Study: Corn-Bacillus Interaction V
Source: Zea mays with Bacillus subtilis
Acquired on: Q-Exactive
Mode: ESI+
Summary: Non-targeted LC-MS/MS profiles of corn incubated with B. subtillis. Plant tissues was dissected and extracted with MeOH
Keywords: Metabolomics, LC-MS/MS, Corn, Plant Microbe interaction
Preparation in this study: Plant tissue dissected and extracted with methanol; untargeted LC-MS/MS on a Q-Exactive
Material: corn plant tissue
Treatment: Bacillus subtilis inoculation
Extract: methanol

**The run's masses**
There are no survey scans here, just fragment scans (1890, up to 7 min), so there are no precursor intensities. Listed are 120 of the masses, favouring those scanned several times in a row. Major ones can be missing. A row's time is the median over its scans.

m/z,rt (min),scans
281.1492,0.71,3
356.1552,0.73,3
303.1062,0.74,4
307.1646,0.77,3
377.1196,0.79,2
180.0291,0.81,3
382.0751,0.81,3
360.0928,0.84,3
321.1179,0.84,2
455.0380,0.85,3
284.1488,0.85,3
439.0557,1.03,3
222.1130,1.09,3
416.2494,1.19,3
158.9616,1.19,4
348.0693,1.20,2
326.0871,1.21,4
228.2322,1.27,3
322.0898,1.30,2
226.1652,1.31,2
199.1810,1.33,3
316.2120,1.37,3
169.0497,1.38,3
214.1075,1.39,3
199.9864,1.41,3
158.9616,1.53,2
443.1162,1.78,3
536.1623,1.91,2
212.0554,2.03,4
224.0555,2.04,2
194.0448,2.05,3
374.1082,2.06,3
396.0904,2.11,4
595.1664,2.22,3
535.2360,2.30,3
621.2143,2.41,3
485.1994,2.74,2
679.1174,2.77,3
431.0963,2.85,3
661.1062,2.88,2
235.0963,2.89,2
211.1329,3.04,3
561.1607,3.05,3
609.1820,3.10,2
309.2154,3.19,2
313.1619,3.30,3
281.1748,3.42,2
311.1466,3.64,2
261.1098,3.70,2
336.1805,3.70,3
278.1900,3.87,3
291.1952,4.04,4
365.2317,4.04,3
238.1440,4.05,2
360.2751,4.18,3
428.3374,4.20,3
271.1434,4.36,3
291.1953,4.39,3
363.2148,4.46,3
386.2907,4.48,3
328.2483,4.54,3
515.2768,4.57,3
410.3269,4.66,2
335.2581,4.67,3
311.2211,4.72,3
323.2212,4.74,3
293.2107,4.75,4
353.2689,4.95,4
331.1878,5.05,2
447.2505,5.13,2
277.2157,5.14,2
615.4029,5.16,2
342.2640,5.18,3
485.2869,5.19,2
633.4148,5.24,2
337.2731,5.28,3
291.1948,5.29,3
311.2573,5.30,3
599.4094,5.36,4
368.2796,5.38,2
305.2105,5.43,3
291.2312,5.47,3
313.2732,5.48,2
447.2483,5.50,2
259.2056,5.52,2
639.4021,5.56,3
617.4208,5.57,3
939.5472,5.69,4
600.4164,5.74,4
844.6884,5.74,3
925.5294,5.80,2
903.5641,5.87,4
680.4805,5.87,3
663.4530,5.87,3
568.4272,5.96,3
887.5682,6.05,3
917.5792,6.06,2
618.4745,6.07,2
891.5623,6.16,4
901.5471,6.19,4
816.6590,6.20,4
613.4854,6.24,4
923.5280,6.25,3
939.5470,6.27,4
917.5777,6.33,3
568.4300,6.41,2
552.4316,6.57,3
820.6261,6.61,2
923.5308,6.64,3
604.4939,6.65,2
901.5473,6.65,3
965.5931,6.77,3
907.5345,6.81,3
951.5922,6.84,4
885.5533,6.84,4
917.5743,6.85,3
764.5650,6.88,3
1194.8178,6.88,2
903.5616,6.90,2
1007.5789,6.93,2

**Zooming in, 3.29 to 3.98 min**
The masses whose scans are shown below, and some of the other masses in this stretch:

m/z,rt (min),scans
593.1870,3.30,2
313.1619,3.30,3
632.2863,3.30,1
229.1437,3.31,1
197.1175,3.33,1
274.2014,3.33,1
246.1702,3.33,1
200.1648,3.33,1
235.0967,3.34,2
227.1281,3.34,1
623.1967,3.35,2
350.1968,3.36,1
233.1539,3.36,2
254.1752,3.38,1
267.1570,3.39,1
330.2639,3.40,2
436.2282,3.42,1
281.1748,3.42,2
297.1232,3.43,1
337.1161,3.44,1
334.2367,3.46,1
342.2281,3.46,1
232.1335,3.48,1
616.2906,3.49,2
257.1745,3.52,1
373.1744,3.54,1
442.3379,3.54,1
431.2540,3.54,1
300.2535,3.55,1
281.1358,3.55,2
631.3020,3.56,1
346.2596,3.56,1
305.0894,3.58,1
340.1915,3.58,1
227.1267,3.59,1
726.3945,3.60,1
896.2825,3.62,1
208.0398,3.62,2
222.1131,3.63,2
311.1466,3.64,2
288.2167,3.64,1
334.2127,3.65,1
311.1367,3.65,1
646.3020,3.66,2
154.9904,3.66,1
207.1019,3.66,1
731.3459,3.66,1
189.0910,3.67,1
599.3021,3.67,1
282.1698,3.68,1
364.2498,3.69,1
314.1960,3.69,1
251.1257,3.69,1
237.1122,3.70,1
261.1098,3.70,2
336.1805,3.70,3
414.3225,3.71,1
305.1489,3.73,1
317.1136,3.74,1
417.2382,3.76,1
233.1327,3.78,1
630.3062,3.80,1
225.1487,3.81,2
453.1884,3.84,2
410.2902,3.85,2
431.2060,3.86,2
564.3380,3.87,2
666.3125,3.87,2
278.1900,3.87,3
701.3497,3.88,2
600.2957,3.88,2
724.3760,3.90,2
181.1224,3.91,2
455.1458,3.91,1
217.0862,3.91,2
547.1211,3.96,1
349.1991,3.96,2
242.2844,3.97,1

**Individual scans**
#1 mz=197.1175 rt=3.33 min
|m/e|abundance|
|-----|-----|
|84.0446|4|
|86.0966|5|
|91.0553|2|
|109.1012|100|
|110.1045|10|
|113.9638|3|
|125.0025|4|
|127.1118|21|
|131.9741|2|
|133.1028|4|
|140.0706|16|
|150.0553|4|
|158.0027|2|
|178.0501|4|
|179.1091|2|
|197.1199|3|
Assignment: Ion formula C11H17O3+; adduct and structure open. Confidence 0.98.
Fragment ions: 109.1012: C8H13+; 127.1118: C8H15O+

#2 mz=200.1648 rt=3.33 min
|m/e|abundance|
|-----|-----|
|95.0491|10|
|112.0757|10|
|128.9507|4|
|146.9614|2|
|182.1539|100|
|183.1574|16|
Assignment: Ion formula probably C11H22NO2+. Confidence 0.83.
Fragment ions: 95.0491: C6H7O+; 112.0757: C6H10NO+; 182.1539: C11H20NO+

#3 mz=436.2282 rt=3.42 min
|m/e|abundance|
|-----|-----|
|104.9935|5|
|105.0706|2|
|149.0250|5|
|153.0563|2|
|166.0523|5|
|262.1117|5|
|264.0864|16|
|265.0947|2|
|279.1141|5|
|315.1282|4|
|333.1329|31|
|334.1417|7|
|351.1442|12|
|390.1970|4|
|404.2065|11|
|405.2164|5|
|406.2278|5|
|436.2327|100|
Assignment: By mass alone: 105.0706 C8H9+.

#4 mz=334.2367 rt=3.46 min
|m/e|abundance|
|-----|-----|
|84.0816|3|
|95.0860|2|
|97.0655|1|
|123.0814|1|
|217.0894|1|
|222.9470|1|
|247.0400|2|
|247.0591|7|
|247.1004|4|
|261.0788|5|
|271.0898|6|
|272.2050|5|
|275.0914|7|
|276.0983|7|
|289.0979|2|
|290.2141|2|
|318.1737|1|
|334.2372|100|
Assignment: Ion formula probably C20H32NO3+. A better scan would help confirm this.

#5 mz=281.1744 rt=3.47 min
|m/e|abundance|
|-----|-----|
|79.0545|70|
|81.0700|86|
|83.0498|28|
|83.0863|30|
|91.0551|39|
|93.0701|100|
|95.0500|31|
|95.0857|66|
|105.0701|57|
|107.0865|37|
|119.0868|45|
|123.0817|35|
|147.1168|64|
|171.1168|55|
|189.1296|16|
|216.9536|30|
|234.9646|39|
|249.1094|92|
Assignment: Ion formula C16H25O4+; adduct and structure open. Confidence 1.00.
Fragment ions: 79.0545: C6H7+; 81.0700: C6H9+; 83.0498: C5H7O+; 83.0863: C6H11+; 91.0551: C7H7+; 93.0701: C7H9+; 95.0500: C6H7O+; 95.0857: C7H11+; 105.0701: C8H9+; 107.0865: C8H11+; 147.1168: C11H15+; 171.1168: C13H15+

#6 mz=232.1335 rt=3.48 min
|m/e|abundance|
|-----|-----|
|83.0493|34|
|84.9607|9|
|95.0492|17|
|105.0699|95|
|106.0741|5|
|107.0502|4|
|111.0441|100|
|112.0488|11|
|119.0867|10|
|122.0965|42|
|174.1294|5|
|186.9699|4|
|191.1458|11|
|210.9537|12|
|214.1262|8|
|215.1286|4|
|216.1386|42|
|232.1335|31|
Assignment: C14H18NO2+; most likely C14H17NO2 as [M+H]+. No structure assigned. Confidence 0.98.
Ranked candidates for C14H17NO2 [M+H]+: [5-[(2-phenylethylamino)methyl]furan-2-yl]methanol, OCc1ccc(CNCCc2ccccc2)o1 13%; not listed 87%
Fragment ions: 83.0493: C5H7O+; 95.0492: C6H7O+; 105.0699: C8H9+; 107.0502: C7H7O+; 111.0441: C6H7O2+; 122.0965: C8H12N+; 232.1335: C14H18NO2+ precursor

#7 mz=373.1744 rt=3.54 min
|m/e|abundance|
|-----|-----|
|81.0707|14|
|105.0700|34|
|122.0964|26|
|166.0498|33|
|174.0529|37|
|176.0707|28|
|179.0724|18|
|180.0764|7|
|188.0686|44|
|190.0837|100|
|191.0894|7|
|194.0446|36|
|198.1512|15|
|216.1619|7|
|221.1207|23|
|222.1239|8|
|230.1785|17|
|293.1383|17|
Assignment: By mass alone: 122.0964 C8H12N+, 105.0700 C8H9+, 81.0707 C6H9+. Ranked ion formulas (unconfirmed): C20H25N2O5+, score 0.09.

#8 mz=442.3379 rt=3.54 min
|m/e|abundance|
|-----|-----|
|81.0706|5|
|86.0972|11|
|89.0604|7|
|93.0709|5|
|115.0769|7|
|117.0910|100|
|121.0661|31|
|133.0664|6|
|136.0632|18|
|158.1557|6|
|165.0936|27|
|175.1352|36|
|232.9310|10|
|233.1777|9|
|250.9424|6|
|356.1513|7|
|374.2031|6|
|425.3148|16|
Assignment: Ion formula probably C21H48NO8+. Confidence 0.56.
Fragment ions: 81.0706: C6H9+; 89.0604: C4H9O2+; 93.0709: C7H9+; 117.0910: C6H13O2+; 175.1352: C12H17N+•

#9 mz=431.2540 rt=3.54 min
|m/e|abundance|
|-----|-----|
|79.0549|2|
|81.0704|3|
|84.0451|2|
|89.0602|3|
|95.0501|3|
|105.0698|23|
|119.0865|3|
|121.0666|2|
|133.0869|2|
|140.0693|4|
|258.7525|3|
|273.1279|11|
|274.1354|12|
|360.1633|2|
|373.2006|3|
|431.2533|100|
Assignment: By mass alone: 133.0869 C6H13O3+, 119.0865 C9H11+, 105.0698 C8H9+, 95.0501 C6H7O+, 89.0602 C4H9O2+, 84.0451 C4H6NO+, 81.0704 C6H9+, 79.0549 C6H7+.

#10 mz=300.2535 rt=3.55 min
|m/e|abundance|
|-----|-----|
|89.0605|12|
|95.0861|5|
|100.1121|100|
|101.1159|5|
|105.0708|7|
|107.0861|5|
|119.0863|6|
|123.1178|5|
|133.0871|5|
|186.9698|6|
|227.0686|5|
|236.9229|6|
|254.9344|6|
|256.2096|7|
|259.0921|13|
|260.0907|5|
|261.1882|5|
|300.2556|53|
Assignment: C17H34NO3+; most likely C17H33NO3 as [M+H]+. No structure assigned. Confidence 0.82.
Fragment ions: 95.0861: C7H11+; 100.1121: C6H14N+; 105.0708: C8H9+; 107.0861: C8H11+; 119.0863: C9H11+; 123.1178: C9H15+; 300.2556: C17H34NO3+ precursor

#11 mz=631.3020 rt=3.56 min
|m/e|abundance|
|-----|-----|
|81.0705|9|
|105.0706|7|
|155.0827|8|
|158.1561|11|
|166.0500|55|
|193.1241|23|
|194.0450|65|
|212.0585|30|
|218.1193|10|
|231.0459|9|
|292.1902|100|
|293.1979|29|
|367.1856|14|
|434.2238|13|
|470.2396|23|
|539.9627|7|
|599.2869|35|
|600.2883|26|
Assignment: Ion formula probably C28H47N4O10S+. This ion alone may not settle the call. Confidence 0.50.
Fragment ions: 81.0705: C6H9+; 105.0706: C8H9+; 166.0500: C8H8NO3+; 194.0450: C9H8NO4+; 212.0585: C6H14NO5S+; 231.0459: C4H11N2O9+; 292.1902: C17H26NO3+; 367.1856: C18H27N2O6+

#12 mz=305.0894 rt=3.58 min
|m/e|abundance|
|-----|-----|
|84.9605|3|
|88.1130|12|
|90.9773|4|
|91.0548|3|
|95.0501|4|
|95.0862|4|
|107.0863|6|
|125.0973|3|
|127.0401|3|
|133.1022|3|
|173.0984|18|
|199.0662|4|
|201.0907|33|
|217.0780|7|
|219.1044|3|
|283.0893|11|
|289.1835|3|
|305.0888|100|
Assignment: Tentatively bendazac, O=C(O)COc1nn(Cc2ccccc2)c2ccccc12 (C16H14N2O3, [M+Na]+).

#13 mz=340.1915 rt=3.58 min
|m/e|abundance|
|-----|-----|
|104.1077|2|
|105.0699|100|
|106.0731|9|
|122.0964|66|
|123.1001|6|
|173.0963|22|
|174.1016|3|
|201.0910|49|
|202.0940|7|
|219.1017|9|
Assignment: Ion formula probably C21H26NO3+. Confidence 0.86.
Fragment ions: 105.0699: C8H9+; 122.0964: C8H12N+; 173.0963: C12H13O+; 201.0910: C13H13O2+; 219.1017: C13H15O3+

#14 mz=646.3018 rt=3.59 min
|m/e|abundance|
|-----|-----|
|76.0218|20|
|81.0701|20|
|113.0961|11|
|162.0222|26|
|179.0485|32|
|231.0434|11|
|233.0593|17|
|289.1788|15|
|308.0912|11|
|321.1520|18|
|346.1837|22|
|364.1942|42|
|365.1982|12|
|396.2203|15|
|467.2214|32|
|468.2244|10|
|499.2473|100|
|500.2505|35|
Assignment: By mass alone: 81.0701 C6H9+. Ranked ion formulas (unconfirmed): C32H49NNaO9S+, score 0.10.

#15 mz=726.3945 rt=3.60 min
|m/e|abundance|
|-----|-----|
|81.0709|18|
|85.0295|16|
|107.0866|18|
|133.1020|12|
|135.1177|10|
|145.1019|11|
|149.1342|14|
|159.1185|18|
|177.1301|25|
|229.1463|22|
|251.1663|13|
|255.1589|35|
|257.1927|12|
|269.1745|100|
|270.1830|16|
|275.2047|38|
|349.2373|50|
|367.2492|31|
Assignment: Ion formula probably C33H60NO16+. Confidence 0.59.
Fragment ions: 81.0709: C6H9+; 85.0295: C4H5O2+; 107.0866: C8H11+; 133.1020: C10H13+; 135.1177: C10H15+; 145.1019: C11H13+; 229.1463: C15H19NO+•; 251.1663: C18H21N+•; 255.1589: C14H23O4+; 269.1745: C15H25O4+; 349.2373: C21H33O4+; 367.2492: C21H35O5+

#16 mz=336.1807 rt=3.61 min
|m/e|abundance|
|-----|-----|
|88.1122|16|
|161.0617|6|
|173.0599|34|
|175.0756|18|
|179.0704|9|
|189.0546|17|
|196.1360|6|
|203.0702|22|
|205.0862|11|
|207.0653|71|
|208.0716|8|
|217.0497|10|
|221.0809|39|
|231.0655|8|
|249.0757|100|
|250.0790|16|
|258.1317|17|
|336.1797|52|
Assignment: Ion formula probably C18H26NO5+. Confidence 0.86.
Fragment ions: 88.1122: C5H14N+; 173.0599: C11H9O2+; 175.0756: C11H11O2+; 179.0704: C10H11O3+; 189.0546: C11H9O3+; 203.0702: C12H11O3+; 205.0862: C12H13O3+; 207.0653: C11H11O4+; 221.0809: C12H13O4+; 249.0757: C13H13O5+; 336.1797: C18H26NO5+ precursor

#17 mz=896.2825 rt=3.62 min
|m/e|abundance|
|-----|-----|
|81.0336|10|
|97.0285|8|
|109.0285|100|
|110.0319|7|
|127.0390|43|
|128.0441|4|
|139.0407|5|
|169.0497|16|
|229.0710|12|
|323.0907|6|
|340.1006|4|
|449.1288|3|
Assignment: Ion formula probably C40H50NO22+. A better scan would help confirm this. Confidence 0.81.
Fragment ions: 81.0336: C5H5O+; 97.0285: C5H5O2+; 109.0285: C6H5O2+; 127.0390: C6H7O3+; 169.0497: C8H9O4+; 229.0710: C10H13O6+; 323.0907: C19H15O5+

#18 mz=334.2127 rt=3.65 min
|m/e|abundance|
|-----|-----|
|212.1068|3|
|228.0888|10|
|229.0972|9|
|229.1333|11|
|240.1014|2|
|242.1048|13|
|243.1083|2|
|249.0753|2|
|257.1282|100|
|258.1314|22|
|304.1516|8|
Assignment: Ion formula probably C18H28N3O3+. Confidence 0.80.
Fragment ions: 229.1333: C14H17N2O+; 257.1282: C15H17N2O2+

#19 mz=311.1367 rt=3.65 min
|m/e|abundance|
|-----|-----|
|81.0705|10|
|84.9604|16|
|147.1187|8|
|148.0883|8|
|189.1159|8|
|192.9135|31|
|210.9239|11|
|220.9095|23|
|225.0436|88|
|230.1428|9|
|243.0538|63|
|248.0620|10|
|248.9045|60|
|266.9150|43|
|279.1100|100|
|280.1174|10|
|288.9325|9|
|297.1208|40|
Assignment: Losses from the precursor: CH4O to 279.1100. By mass alone: 81.0705 C6H9+.

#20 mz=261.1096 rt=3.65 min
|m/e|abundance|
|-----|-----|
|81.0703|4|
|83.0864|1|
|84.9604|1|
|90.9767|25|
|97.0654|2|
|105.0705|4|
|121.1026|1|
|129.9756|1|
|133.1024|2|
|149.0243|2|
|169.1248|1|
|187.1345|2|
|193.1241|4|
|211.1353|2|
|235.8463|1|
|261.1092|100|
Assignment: By mass alone: 105.0705 C8H9+, 97.0654 C6H9O+, 81.0703 C6H9+.

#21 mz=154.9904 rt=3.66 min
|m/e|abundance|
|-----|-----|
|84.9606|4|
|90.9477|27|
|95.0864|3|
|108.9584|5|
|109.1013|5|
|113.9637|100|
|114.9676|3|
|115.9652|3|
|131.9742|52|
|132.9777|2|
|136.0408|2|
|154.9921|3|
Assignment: Likely inorganic or metal-containing ion. Confidence 0.80.

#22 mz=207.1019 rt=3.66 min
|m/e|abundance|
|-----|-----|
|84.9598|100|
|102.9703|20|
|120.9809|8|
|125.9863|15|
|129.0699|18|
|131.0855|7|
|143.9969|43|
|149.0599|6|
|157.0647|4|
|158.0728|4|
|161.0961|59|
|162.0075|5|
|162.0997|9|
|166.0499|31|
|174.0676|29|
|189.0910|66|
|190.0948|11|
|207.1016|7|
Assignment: Ion formula probably C12H15O3+. Some main peaks are unassigned, so the spectrum may be mixed.

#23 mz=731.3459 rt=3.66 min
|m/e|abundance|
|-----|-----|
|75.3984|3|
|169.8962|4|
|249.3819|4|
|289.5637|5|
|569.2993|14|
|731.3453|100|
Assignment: Ion formula probably C33H56NaO16+. This ion alone may not settle the call.

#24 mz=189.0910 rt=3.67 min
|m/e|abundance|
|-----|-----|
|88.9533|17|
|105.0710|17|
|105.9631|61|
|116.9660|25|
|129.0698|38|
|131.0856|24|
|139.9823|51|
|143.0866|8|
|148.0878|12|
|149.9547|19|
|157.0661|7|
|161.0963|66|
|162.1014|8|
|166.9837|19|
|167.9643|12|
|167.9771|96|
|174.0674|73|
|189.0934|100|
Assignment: Losses from the precursor: CO to 161.0963, C2H4O2 to 129.0698. By mass alone: 143.0866 C11H11+, 131.0856 C10H11+, 129.0698 C10H9+, 105.0710 C8H9+.

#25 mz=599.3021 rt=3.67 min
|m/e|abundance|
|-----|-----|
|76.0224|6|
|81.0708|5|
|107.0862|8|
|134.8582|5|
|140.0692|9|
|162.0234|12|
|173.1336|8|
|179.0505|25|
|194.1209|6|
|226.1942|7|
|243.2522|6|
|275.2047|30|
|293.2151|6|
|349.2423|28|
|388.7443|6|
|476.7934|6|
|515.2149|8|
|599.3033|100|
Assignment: By mass alone: 173.1336 C13H17+, 107.0862 C8H11+, 81.0708 C6H9+.

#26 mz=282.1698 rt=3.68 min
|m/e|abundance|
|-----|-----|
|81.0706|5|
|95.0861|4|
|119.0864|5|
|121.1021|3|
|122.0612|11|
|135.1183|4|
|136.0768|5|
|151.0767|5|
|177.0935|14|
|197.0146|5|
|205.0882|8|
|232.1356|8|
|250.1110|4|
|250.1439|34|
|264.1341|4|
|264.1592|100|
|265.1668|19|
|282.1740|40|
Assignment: C15H24NO4+; most likely C15H23NO4 as [M+H]+. No structure assigned. Confidence 0.84.
Fragment ions: 81.0706: C6H9+; 95.0861: C7H11+; 119.0864: C9H11+; 250.1439: C14H20NO3+; 264.1592: C15H22NO3+; 265.1668: C15H23NO3+•

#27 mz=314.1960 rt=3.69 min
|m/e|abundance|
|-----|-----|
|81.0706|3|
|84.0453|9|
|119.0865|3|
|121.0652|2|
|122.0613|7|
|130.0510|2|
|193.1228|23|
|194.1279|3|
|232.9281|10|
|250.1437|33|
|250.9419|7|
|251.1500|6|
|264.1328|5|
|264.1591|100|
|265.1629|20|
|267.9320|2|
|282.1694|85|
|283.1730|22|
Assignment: Ion formula probably C16H28NO5+. Confidence 0.51.
Fragment ions: 84.0453: C4H6NO+; 193.1228: C12H17O2+; 250.1437: C14H20NO3+; 264.1591: C15H22NO3+; 282.1694: C15H24NO4+

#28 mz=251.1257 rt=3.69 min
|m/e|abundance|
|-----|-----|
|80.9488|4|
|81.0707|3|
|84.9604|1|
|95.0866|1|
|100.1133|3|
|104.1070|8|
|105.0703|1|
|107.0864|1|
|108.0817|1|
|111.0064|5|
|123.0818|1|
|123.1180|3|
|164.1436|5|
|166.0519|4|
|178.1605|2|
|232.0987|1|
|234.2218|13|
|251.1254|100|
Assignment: Ion formula C12H20NaO4+; adduct and structure open. This ion alone may not settle the call.

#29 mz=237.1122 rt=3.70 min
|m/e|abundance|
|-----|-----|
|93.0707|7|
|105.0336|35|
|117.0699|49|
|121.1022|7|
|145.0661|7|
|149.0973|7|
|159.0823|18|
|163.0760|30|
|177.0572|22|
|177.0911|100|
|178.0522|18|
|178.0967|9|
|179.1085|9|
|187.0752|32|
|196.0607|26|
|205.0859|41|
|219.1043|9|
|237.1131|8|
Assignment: C13H17O4+; most likely C13H16O4 as [M+H]+. No structure assigned. Confidence 0.72.
Fragment ions: 93.0707: C7H9+; 105.0336: C7H5O+; 117.0699: C9H9+; 121.1022: C9H13+; 163.0760: C10H11O2+; 177.0911: C11H13O2+; 187.0752: C12H11O2+; 205.0859: C12H13O3+; 237.1131: C13H17O4+ precursor

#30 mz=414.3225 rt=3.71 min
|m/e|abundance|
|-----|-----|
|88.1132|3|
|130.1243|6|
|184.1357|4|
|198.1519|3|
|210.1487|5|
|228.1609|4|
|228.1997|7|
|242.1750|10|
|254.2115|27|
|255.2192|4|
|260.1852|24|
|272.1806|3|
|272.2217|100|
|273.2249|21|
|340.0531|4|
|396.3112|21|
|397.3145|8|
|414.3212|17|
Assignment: Ion formula probably C23H44NO5+. A better scan would help confirm this. Confidence 0.67.
Fragment ions: 210.1487: C12H20NO2+; 242.1750: C13H24NO3+; 254.2115: C15H28NO2+; 260.1852: C13H26NO4+; 272.2217: C15H30NO3+; 396.3112: C23H42NO4+; 414.3212: C23H44NO5+ precursor

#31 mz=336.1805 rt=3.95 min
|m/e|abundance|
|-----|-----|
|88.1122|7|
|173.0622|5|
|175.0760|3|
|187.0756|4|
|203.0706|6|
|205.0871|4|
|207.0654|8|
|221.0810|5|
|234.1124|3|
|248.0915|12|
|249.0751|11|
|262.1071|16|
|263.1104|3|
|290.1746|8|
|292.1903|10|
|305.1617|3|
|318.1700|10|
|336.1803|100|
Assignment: C18H26NO5+; most likely C18H25NO5 as [M+H]+. No structure assigned. Confidence 0.80.
Fragment ions: 88.1122: C5H14N+; 175.0760: C11H11O2+; 187.0756: C12H11O2+; 203.0706: C12H11O3+; 205.0871: C12H13O3+; 207.0654: C11H11O4+; 221.0810: C12H13O4+; 234.1124: C13H16NO3+; 248.0915: C13H14NO4+; 249.0751: C13H13O5+; 262.1071: C14H16NO4+; 290.1746: C17H24NO3+; 292.1903: C17H26NO3+; 305.1617: C17H23NO4+•; 318.1700: C18H24NO4+; 336.1803: C18H26NO5+ precursor

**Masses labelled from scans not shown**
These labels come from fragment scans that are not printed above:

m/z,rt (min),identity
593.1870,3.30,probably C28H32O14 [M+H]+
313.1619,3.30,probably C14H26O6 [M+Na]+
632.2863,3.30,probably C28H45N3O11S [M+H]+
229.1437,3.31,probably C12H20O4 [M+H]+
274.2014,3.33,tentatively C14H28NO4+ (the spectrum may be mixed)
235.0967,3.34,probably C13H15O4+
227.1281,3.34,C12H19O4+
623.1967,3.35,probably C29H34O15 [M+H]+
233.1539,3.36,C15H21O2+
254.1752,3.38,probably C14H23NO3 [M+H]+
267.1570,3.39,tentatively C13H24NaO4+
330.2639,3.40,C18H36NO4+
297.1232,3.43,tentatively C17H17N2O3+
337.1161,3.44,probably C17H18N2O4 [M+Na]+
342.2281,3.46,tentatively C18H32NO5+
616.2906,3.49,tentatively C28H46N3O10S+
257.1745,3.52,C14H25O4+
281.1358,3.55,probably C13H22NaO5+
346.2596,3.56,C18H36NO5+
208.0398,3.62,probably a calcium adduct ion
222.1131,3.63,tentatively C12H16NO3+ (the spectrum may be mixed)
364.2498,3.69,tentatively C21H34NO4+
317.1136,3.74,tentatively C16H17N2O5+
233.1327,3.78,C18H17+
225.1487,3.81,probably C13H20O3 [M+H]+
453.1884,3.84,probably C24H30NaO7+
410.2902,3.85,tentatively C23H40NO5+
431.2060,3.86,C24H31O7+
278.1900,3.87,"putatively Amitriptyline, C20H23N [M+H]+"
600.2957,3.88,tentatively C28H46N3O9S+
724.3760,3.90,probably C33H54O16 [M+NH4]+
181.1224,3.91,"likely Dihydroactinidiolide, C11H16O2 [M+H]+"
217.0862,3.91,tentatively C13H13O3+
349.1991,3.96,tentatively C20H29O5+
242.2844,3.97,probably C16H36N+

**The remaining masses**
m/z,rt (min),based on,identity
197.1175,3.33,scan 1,C11H17O3+
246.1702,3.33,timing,probably [M+NH4]+ of the molecule that gives 229.1437 (C12H20O4)
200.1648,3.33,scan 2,tentatively C11H22NO2+
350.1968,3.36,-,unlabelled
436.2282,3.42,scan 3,unlabelled
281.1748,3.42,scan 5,C16H25O4+
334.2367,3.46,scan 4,tentatively C20H32NO3+
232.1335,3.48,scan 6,probably C14H17NO2 [M+H]+
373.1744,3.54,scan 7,unlabelled
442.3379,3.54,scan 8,tentatively C21H48NO8+
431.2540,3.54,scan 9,unlabelled
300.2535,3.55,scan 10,probably C17H33NO3 [M+H]+
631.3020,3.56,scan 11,tentatively C28H47N4O10S+
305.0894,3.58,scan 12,"tentatively bendazac, C16H14N2O3 [M+Na]+"
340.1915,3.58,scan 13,tentatively C21H26NO3+
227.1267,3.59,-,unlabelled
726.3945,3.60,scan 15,tentatively C33H60NO16+
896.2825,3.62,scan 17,tentatively C40H50NO22+
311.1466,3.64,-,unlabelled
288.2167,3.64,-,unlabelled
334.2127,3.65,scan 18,tentatively C18H28N3O3+
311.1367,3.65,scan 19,unlabelled
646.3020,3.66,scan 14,unlabelled
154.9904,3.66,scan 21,probably an inorganic or metal-containing ion
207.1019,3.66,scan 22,tentatively C12H15O3+ (the spectrum may be mixed)
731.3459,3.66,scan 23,tentatively C33H56NaO16+
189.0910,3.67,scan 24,unlabelled
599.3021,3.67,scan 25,unlabelled
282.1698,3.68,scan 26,probably C15H23NO4 [M+H]+
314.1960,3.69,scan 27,tentatively C16H28NO5+
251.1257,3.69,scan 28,probably C12H20NaO4+
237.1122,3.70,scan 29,probably C13H16O4 [M+H]+
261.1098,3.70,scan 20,unlabelled
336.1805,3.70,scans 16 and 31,probably C18H25NO5 [M+H]+
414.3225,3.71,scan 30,tentatively C23H44NO5+
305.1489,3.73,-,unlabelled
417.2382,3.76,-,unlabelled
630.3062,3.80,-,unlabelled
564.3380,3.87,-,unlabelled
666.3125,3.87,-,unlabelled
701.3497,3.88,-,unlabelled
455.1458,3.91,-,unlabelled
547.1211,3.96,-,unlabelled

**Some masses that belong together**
- At 3.31 min, 2 masses probably come from one molecule, C12H20O4: 229.1437 [M+H]+ and 246.1702 [M+NH4]+.